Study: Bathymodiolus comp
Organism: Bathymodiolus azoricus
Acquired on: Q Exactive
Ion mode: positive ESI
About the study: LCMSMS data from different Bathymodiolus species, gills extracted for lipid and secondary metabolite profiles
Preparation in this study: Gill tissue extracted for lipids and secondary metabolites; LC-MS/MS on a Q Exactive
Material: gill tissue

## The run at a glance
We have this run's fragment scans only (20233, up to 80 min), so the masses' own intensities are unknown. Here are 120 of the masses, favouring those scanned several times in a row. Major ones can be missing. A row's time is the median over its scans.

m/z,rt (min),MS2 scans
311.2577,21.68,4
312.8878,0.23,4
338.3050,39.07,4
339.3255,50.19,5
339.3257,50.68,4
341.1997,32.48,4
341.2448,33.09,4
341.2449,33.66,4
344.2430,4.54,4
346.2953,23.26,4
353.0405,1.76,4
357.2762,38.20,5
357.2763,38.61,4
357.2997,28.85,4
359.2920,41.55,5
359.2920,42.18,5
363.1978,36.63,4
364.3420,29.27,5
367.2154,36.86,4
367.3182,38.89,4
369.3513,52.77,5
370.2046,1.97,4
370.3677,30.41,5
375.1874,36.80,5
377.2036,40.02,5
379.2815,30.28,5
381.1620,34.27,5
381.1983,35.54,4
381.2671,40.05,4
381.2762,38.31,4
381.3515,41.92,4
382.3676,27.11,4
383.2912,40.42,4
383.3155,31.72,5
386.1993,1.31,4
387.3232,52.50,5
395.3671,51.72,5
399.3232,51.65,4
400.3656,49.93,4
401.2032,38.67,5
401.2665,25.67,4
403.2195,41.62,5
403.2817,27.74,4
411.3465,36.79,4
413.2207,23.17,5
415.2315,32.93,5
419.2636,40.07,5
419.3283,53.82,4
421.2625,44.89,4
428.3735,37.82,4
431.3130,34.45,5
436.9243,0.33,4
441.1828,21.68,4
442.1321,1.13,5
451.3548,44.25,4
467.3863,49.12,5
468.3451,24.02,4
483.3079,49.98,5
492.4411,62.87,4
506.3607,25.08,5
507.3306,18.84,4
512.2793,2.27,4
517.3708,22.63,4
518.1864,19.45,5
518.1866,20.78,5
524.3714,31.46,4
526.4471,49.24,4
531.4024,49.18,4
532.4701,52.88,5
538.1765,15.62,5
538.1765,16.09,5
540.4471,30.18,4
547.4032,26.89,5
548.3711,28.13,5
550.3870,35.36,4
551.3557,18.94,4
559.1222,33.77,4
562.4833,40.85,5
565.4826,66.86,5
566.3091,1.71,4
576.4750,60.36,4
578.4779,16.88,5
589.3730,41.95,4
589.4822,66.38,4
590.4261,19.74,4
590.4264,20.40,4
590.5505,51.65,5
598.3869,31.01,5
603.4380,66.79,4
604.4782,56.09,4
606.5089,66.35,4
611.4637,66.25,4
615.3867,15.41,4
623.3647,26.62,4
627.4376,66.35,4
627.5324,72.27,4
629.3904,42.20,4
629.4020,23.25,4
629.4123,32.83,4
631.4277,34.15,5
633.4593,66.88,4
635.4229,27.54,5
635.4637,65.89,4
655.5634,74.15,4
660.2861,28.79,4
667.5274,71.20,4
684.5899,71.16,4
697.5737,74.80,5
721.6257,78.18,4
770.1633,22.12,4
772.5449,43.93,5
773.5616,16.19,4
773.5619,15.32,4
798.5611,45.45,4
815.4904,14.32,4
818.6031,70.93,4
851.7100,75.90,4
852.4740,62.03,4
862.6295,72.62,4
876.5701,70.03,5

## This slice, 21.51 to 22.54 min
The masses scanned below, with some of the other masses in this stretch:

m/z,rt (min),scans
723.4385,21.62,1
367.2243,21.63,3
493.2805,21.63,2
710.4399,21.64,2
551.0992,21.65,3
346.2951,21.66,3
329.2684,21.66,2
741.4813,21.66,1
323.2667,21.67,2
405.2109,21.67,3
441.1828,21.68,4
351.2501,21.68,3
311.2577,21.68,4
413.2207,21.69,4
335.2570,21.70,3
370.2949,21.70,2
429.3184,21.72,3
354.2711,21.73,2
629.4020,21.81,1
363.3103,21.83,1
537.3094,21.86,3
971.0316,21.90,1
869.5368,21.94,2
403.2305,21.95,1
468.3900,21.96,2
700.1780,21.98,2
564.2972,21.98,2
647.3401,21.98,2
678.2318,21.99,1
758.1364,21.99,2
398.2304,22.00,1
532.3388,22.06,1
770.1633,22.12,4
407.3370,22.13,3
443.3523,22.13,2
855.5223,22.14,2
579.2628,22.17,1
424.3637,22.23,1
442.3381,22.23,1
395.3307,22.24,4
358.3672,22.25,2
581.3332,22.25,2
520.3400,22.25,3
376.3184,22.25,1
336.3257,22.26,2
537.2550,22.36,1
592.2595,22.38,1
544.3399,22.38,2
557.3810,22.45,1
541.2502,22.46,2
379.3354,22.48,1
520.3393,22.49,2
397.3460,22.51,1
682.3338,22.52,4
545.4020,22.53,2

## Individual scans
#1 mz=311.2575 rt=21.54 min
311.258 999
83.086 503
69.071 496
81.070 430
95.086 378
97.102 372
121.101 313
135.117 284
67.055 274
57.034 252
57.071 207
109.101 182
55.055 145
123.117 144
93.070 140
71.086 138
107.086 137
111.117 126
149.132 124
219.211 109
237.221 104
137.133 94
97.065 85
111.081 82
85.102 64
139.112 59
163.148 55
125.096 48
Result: Ion formula C19H35O3+; adduct and structure open. Possibly formed in the source.
Peaks:
m/z 55.055 C4H7+
m/z 57.034 C3H5O+
m/z 57.071 C4H9+
m/z 67.055 C5H7+
m/z 69.071 C5H9+
m/z 71.086 C5H11+
m/z 81.070 C6H9+
m/z 83.086 C6H11+
m/z 85.102 C6H13+
m/z 93.070 C7H9+
m/z 95.086 C7H11+
m/z 97.065 C6H9O+
m/z 97.102 C7H13+
m/z 107.086 C8H11+
m/z 109.101 C8H13+
m/z 111.081 C7H11O+
m/z 111.117 C8H15+
m/z 121.101 C9H13+ (C10H22O3 lost)
m/z 123.117 C9H15+ (C10H20O3 lost)
m/z 125.096 C8H13O+ (C11H22O2 lost)
m/z 135.117 C10H15+ (C9H20O3 lost)
m/z 137.133 C10H17+ (C9H18O3 lost)
m/z 139.112 C9H15O+ (C10H20O2 lost)
m/z 149.132 C11H17+ (C8H18O3 lost)
m/z 163.148 C12H19+ (C7H16O3 lost)
m/z 219.211 C16H27+ (C3H8O3 lost)
m/z 237.221 C16H29O+ (C3H6O2 lost)
m/z 311.258 C19H35O3+ (precursor)

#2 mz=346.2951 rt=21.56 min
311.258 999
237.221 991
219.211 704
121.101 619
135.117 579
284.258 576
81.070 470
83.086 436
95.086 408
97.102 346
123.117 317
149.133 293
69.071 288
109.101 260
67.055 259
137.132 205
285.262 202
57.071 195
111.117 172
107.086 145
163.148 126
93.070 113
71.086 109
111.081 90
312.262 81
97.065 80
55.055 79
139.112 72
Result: Ion formula C19H40NO4+; adduct and structure open. Likely class: Glycerolipids.
Peaks:
m/z 55.055 C4H7+
m/z 57.071 C4H9+
m/z 67.055 C5H7+
m/z 69.071 C5H9+
m/z 71.086 C5H11+
m/z 81.070 C6H9+
m/z 83.086 C6H11+
m/z 93.070 C7H9+
m/z 95.086 C7H11+
m/z 97.065 C6H9O+
m/z 97.102 C7H13+
m/z 107.086 C8H11+
m/z 109.101 C8H13+
m/z 111.081 C7H11O+
m/z 111.117 C8H15+
m/z 121.101 C9H13+
m/z 123.117 C9H15+
m/z 135.117 C10H15+
m/z 137.132 C10H17+
m/z 139.112 C9H15O+
m/z 149.133 C11H17+
m/z 163.148 C12H19+
m/z 219.211 C16H27+
m/z 237.221 C16H29O+
m/z 284.258 C17H34NO2+ (C2H6O2 lost)
m/z 311.258 C19H35O3+ (H2O + NH3 lost)

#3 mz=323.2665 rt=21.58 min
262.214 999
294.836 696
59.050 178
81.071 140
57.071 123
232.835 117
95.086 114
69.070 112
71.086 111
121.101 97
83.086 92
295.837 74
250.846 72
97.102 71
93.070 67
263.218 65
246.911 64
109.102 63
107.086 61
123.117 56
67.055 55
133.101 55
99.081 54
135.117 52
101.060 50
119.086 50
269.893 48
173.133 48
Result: Low-mass fragments fit 123.117 C9H15+, 121.101 C9H13+, 109.102 C8H13+, 107.086 C8H11+, 101.060 C5H9O2+, 99.081 C6H11O+, 97.102 C7H13+, 95.086 C7H11+, 93.070 C7H9+, 83.086 C6H11+, 81.071 C6H9+, 71.086 C5H11+, 69.070 C5H9+, 67.055 C5H7+.

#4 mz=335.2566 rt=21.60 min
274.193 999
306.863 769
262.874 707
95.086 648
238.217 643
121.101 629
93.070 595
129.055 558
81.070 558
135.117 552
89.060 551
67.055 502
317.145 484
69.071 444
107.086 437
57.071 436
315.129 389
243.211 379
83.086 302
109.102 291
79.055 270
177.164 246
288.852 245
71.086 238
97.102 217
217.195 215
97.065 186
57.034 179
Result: Ion formula C21H35O3+; adduct and structure open. Possibly formed in the source.
Peaks:
m/z 57.034 C3H5O+
m/z 57.071 C4H9+
m/z 67.055 C5H7+
m/z 69.071 C5H9+
m/z 71.086 C5H11+
m/z 79.055 C6H7+
m/z 81.070 C6H9+
m/z 83.086 C6H11+
m/z 93.070 C7H9+
m/z 95.086 C7H11+
m/z 97.065 C6H9O+
m/z 97.102 C7H13+
m/z 107.086 C8H11+
m/z 109.102 C8H13+
m/z 121.101 C9H13+
m/z 129.055 C6H9O3+
m/z 135.117 C10H15+
m/z 177.164 C13H21+ (C8H14O3 lost)
m/z 217.195 C16H25+ (C5H10O3 lost)
m/z 243.211 C18H27+ (C3H8O3 lost)
m/z 274.193 C18H26O2+•

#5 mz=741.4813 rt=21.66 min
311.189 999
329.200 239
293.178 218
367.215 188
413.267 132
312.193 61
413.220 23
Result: Tentative formulas, best first: C39H70N2O9P+ 0.21.

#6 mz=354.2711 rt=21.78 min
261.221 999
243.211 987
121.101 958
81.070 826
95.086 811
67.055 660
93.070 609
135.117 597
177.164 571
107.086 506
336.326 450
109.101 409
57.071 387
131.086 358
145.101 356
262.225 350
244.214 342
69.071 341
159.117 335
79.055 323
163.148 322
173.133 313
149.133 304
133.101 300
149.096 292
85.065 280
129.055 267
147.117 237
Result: Low-mass fragments fit 149.133 C11H17+, 149.096 C10H13O+, 147.117 C11H15+, 145.101 C11H13+, 135.117 C10H15+, 133.101 C10H13+, 131.086 C10H11+, 129.055 C6H9O3+, 121.101 C9H13+, 109.101 C8H13+, 107.086 C8H11+, 95.086 C7H11+, 93.070 C7H9+, 85.065 C5H9O+, 81.070 C6H9+, 79.055 C6H7+, 69.071 C5H9+, 67.055 C5H7+.

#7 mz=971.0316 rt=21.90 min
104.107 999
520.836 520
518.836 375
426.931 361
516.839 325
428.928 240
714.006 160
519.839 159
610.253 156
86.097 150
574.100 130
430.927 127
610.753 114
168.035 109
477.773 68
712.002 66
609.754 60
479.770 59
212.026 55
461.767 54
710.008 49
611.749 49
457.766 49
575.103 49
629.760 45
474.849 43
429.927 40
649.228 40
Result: Low-mass fragments fit 104.107 C5H14NO+, 86.097 C5H12N+.

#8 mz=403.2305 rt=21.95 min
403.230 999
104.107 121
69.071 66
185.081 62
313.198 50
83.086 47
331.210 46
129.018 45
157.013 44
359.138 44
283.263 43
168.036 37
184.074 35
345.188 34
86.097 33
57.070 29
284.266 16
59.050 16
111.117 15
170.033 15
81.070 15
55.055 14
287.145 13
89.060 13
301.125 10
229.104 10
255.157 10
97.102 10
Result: Low-mass fragments fit 111.117 C8H15+, 104.107 C5H14NO+, 97.102 C7H13+, 89.060 C4H9O2+, 86.097 C5H12N+, 83.086 C6H11+, 81.070 C6H9+, 69.071 C5H9+, 59.050 C3H7O+, 57.070 C4H9+, 55.055 C4H7+.

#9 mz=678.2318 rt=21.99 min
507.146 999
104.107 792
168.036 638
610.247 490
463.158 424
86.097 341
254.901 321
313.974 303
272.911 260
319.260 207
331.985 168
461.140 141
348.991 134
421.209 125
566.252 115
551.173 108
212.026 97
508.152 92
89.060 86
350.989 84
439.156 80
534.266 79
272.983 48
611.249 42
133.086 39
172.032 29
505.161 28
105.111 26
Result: Low-mass fragments fit 104.107 C5H14NO+, 89.060 C4H9O2+, 86.097 C5H12N+.

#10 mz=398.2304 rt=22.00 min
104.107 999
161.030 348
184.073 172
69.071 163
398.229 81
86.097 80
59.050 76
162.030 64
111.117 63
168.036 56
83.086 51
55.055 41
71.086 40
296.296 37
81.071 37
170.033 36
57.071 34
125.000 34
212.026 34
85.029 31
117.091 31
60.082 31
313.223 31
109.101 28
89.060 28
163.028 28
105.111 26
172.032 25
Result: Probably LPC 9:0, C17H36NO7P, as [M+H]+.
Peaks:
m/z 55.055 C4H7+
m/z 59.050 C3H7O+
m/z 69.071 C5H9+
m/z 83.086 C6H11+
m/z 86.097 C5H12N+
m/z 104.107 C5H14NO+
m/z 111.117 C8H15+
m/z 184.073 C5H15NO4P+
m/z 398.229 C17H37NO7P+ (precursor)

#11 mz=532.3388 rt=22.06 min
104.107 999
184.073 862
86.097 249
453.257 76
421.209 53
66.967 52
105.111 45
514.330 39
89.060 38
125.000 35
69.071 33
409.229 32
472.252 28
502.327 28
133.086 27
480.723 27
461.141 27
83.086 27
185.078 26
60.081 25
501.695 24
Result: Lipid: LPC 19:3 (C27H50NO7P, [M+H]+). The chain is known only by its carbons and double bonds.
Peaks:
m/z 86.097 C5H12N+
m/z 104.107 C5H14NO+
m/z 184.073 C5H15NO4P+

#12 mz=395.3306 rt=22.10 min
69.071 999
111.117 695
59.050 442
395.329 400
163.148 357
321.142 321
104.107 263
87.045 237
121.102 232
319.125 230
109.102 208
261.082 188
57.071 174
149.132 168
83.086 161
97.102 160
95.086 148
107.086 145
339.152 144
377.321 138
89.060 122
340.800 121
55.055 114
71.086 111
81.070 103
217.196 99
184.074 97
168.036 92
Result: Ion formula probably C28H43O+.
Peaks:
m/z 55.055 C4H7+
m/z 57.071 C4H9+
m/z 59.050 C3H7O+
m/z 69.071 C5H9+
m/z 71.086 C5H11+
m/z 81.070 C6H9+
m/z 83.086 C6H11+
m/z 95.086 C7H11+
m/z 97.102 C7H13+
m/z 107.086 C8H11+
m/z 109.102 C8H13+
m/z 111.117 C8H15+
m/z 121.102 C9H13+
m/z 149.132 C11H17+
m/z 163.148 C12H19+
m/z 217.196 C16H25+ (C12H18O lost)
m/z 377.321 C28H41+ (H2O lost)
m/z 395.329 C28H43O+ (precursor)
Structure candidates for C28H44O2 [M+H-H2O]+, most likely first:
25-hydroxyvitamin D2, C=C1CCC(O)CC1=CC=C1CCCC2(C)C1CCC2C(C)C=CC(C)C(C)(C)O (0.18)
C=C1CCC(O)CC1=CC=C1CCCC2(C)C(C(C)C=CCC(C)(C)O)CCC12C (0.08)
other (0.74)

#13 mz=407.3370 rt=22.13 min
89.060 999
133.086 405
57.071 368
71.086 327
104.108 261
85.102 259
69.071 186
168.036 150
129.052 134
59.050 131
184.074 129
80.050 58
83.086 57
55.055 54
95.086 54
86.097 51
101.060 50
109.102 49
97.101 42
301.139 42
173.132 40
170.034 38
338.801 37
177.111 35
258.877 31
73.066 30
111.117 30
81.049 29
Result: Ion C22H47O6+, likely [M+H]+ of C22H46O6; structure open. Likely class: Organooxygen compounds.
Peaks:
m/z 55.055 C4H7+
m/z 57.071 C4H9+
m/z 59.050 C3H7O+
m/z 69.071 C5H9+
m/z 71.086 C5H11+
m/z 83.086 C6H11+
m/z 85.102 C6H13+
m/z 95.086 C7H11+
m/z 97.101 C7H13+
m/z 101.060 C5H9O2+
m/z 109.102 C8H13+
m/z 173.132 C13H17+

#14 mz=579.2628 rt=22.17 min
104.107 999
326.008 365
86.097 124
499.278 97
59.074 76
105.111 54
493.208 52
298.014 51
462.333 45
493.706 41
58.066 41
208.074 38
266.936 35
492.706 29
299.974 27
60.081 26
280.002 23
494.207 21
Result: Low-mass fragments fit 104.107 C5H14NO+, 86.097 C5H12N+.

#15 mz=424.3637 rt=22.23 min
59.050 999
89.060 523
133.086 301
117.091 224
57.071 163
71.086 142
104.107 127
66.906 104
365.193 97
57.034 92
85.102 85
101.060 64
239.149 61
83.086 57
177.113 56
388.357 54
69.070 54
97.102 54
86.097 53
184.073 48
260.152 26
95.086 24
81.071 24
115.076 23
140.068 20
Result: Ion formula probably C22H50NO6+. Another ion of the same compound would help confirm this.
Peaks:
m/z 57.034 C3H5O+
m/z 57.071 C4H9+
m/z 59.050 C3H7O+
m/z 69.070 C5H9+
m/z 71.086 C5H11+
m/z 83.086 C6H11+
m/z 85.102 C6H13+
m/z 97.102 C7H13+
m/z 101.060 C5H9O2+
m/z 117.091 C6H13O2+
m/z 239.149 C10H23O6+ (C12H27N lost)

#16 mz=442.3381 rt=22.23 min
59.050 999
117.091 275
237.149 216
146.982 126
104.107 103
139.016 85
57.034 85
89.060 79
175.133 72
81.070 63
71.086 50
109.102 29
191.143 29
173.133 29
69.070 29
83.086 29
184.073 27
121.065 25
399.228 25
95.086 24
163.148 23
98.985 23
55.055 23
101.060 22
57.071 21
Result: [M+NH4]+ of C21H44O8; probably PPG (7), CC(O)COC(C)COC(C)COC(C)COC(C)COC(C)COC(C)CO or a near isomer. Likely class: Organooxygen compounds.
Peaks:
m/z 57.034 C3H5O+
m/z 59.050 C3H7O+
m/z 71.086 C5H11+
m/z 81.070 C6H9+
m/z 89.060 C4H9O2+
m/z 117.091 C6H13O2+
m/z 175.133 C9H19O3+
m/z 237.149 C14H21O3+
Structure candidates for C21H44O8 [M+NH4]+, most likely first:
PPG (7), CC(O)COC(C)COC(C)COC(C)COC(C)COC(C)COC(C)CO (0.32)
CC(O)COCC(C)OCC(C)OCC(C)OCC(C)OCC(C)OCC(C)O (0.06)
other (0.62)

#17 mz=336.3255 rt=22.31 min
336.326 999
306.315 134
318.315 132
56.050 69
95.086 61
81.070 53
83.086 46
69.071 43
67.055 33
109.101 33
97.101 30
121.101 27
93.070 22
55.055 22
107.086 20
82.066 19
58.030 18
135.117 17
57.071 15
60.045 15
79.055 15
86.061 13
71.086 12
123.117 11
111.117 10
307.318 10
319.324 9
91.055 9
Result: Ion formula C22H42NO+; adduct and structure open.
Peaks:
m/z 55.055 C4H7+
m/z 56.050 C3H6N+
m/z 57.071 C4H9+
m/z 58.030 C2H4NO+
m/z 60.045 C2H6NO+
m/z 67.055 C5H7+
m/z 69.071 C5H9+
m/z 71.086 C5H11+
m/z 79.055 C6H7+
m/z 81.070 C6H9+
m/z 82.066 C5H8N+
m/z 83.086 C6H11+
m/z 86.061 C4H8NO+
m/z 91.055 C7H7+
m/z 93.070 C7H9+
m/z 95.086 C7H11+
m/z 97.101 C7H13+
m/z 107.086 C8H11+
m/z 109.101 C8H13+
m/z 111.117 C8H15+
m/z 121.101 C9H13+
m/z 123.117 C9H15+
m/z 135.117 C10H15+
m/z 306.315 C21H40N+ (CH2O lost)
m/z 336.326 C22H42NO+ (precursor)

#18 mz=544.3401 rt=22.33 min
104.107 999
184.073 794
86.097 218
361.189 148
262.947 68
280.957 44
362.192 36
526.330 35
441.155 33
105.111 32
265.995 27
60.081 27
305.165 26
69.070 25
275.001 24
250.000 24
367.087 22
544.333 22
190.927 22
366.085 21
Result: lysophosphatidylcholine; LPC 20:4; C28H50NO7P; [M+H]+. The chain is known only by its carbons and double bonds.
Peaks:
m/z 86.097 C5H12N+
m/z 104.107 C5H14NO+
m/z 184.073 C5H15NO4P+

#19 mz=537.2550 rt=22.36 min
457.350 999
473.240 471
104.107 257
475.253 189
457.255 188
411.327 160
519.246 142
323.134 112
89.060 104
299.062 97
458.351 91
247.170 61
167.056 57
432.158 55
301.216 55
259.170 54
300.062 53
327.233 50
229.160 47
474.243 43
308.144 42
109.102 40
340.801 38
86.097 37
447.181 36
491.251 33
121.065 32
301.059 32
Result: Mass differences fit H2O to 519.246, CH2O2 + H2O to 473.240. Low-mass fragments fit 104.107 C5H14NO+, 89.060 C4H9O2+.

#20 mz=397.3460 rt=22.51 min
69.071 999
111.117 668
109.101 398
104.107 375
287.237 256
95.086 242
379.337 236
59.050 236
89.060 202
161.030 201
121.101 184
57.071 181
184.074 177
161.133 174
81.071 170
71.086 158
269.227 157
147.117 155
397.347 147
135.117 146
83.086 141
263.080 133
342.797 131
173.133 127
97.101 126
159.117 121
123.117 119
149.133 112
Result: Ion formula C28H45O+; adduct and structure open. Likely class: Steroids and steroid derivatives.
Peaks:
m/z 57.071 C4H9+
m/z 59.050 C3H7O+
m/z 69.071 C5H9+
m/z 71.086 C5H11+
m/z 81.071 C6H9+
m/z 83.086 C6H11+
m/z 95.086 C7H11+
m/z 97.101 C7H13+
m/z 109.101 C8H13+
m/z 111.117 C8H15+
m/z 121.101 C9H13+
m/z 123.117 C9H15+
m/z 135.117 C10H15+
m/z 147.117 C11H15+
m/z 149.133 C11H17+
m/z 159.117 C12H15+
m/z 161.133 C12H17+
m/z 173.133 C13H17+
m/z 269.227 C20H29+ (C8H16O lost)
m/z 287.237 C20H31O+ (C8H14 lost)
m/z 379.337 C28H43+ (H2O lost)
m/z 397.347 C28H45O+ (precursor)

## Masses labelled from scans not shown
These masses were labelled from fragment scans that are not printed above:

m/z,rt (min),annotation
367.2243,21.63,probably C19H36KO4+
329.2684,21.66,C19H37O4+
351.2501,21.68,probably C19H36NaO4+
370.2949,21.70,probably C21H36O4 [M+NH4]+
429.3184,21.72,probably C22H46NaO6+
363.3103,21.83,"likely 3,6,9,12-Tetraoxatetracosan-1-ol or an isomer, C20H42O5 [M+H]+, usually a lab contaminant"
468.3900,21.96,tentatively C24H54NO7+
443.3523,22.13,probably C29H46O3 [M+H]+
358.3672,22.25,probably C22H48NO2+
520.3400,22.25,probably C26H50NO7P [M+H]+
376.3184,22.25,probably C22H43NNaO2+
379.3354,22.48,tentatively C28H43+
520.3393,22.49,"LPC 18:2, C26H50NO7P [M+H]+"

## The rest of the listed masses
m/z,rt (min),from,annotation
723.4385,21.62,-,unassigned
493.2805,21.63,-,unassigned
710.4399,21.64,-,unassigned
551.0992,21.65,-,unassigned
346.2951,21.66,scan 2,C19H40NO4+
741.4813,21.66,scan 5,unassigned
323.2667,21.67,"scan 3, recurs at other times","unassigned (perhaps background, or a peak's tail)"
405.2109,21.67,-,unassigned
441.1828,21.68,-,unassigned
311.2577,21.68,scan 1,C19H35O3+
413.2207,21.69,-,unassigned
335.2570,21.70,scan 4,probably C21H35O3+
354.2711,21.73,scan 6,unassigned
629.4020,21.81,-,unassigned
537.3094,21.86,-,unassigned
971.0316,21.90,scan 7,unassigned
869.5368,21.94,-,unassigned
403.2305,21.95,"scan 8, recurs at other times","unassigned (perhaps background, or a peak's tail)"
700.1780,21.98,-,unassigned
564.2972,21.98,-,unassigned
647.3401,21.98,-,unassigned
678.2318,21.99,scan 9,unassigned
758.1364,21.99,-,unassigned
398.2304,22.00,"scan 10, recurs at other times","likely LPC 9:0, C17H36NO7P [M+H]+, often an added standard (perhaps background, or a peak's tail)"
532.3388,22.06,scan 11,"LPC 19:3, C27H50NO7P [M+H]+"
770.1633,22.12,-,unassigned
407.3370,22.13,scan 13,probably C22H46O6 [M+H]+
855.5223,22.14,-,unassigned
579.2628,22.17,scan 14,unassigned
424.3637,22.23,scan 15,tentatively C22H50NO6+
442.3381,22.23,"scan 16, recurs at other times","likely PPG (7) or an isomer, C21H44O8 [M+NH4]+, usually a lab contaminant (perhaps background, or a peak's tail)"
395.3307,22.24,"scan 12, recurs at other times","tentatively C28H43O+ (perhaps background, or a peak's tail)"
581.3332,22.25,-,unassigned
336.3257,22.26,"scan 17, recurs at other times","C22H42NO+ (perhaps background, or a peak's tail)"
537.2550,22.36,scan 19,unassigned
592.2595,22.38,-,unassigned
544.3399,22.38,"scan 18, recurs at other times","LPC 20:4, C28H50NO7P [M+H]+ (perhaps background, or a peak's tail)"
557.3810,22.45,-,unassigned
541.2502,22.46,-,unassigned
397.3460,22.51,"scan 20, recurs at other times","C28H45O+ (perhaps background, or a peak's tail)"
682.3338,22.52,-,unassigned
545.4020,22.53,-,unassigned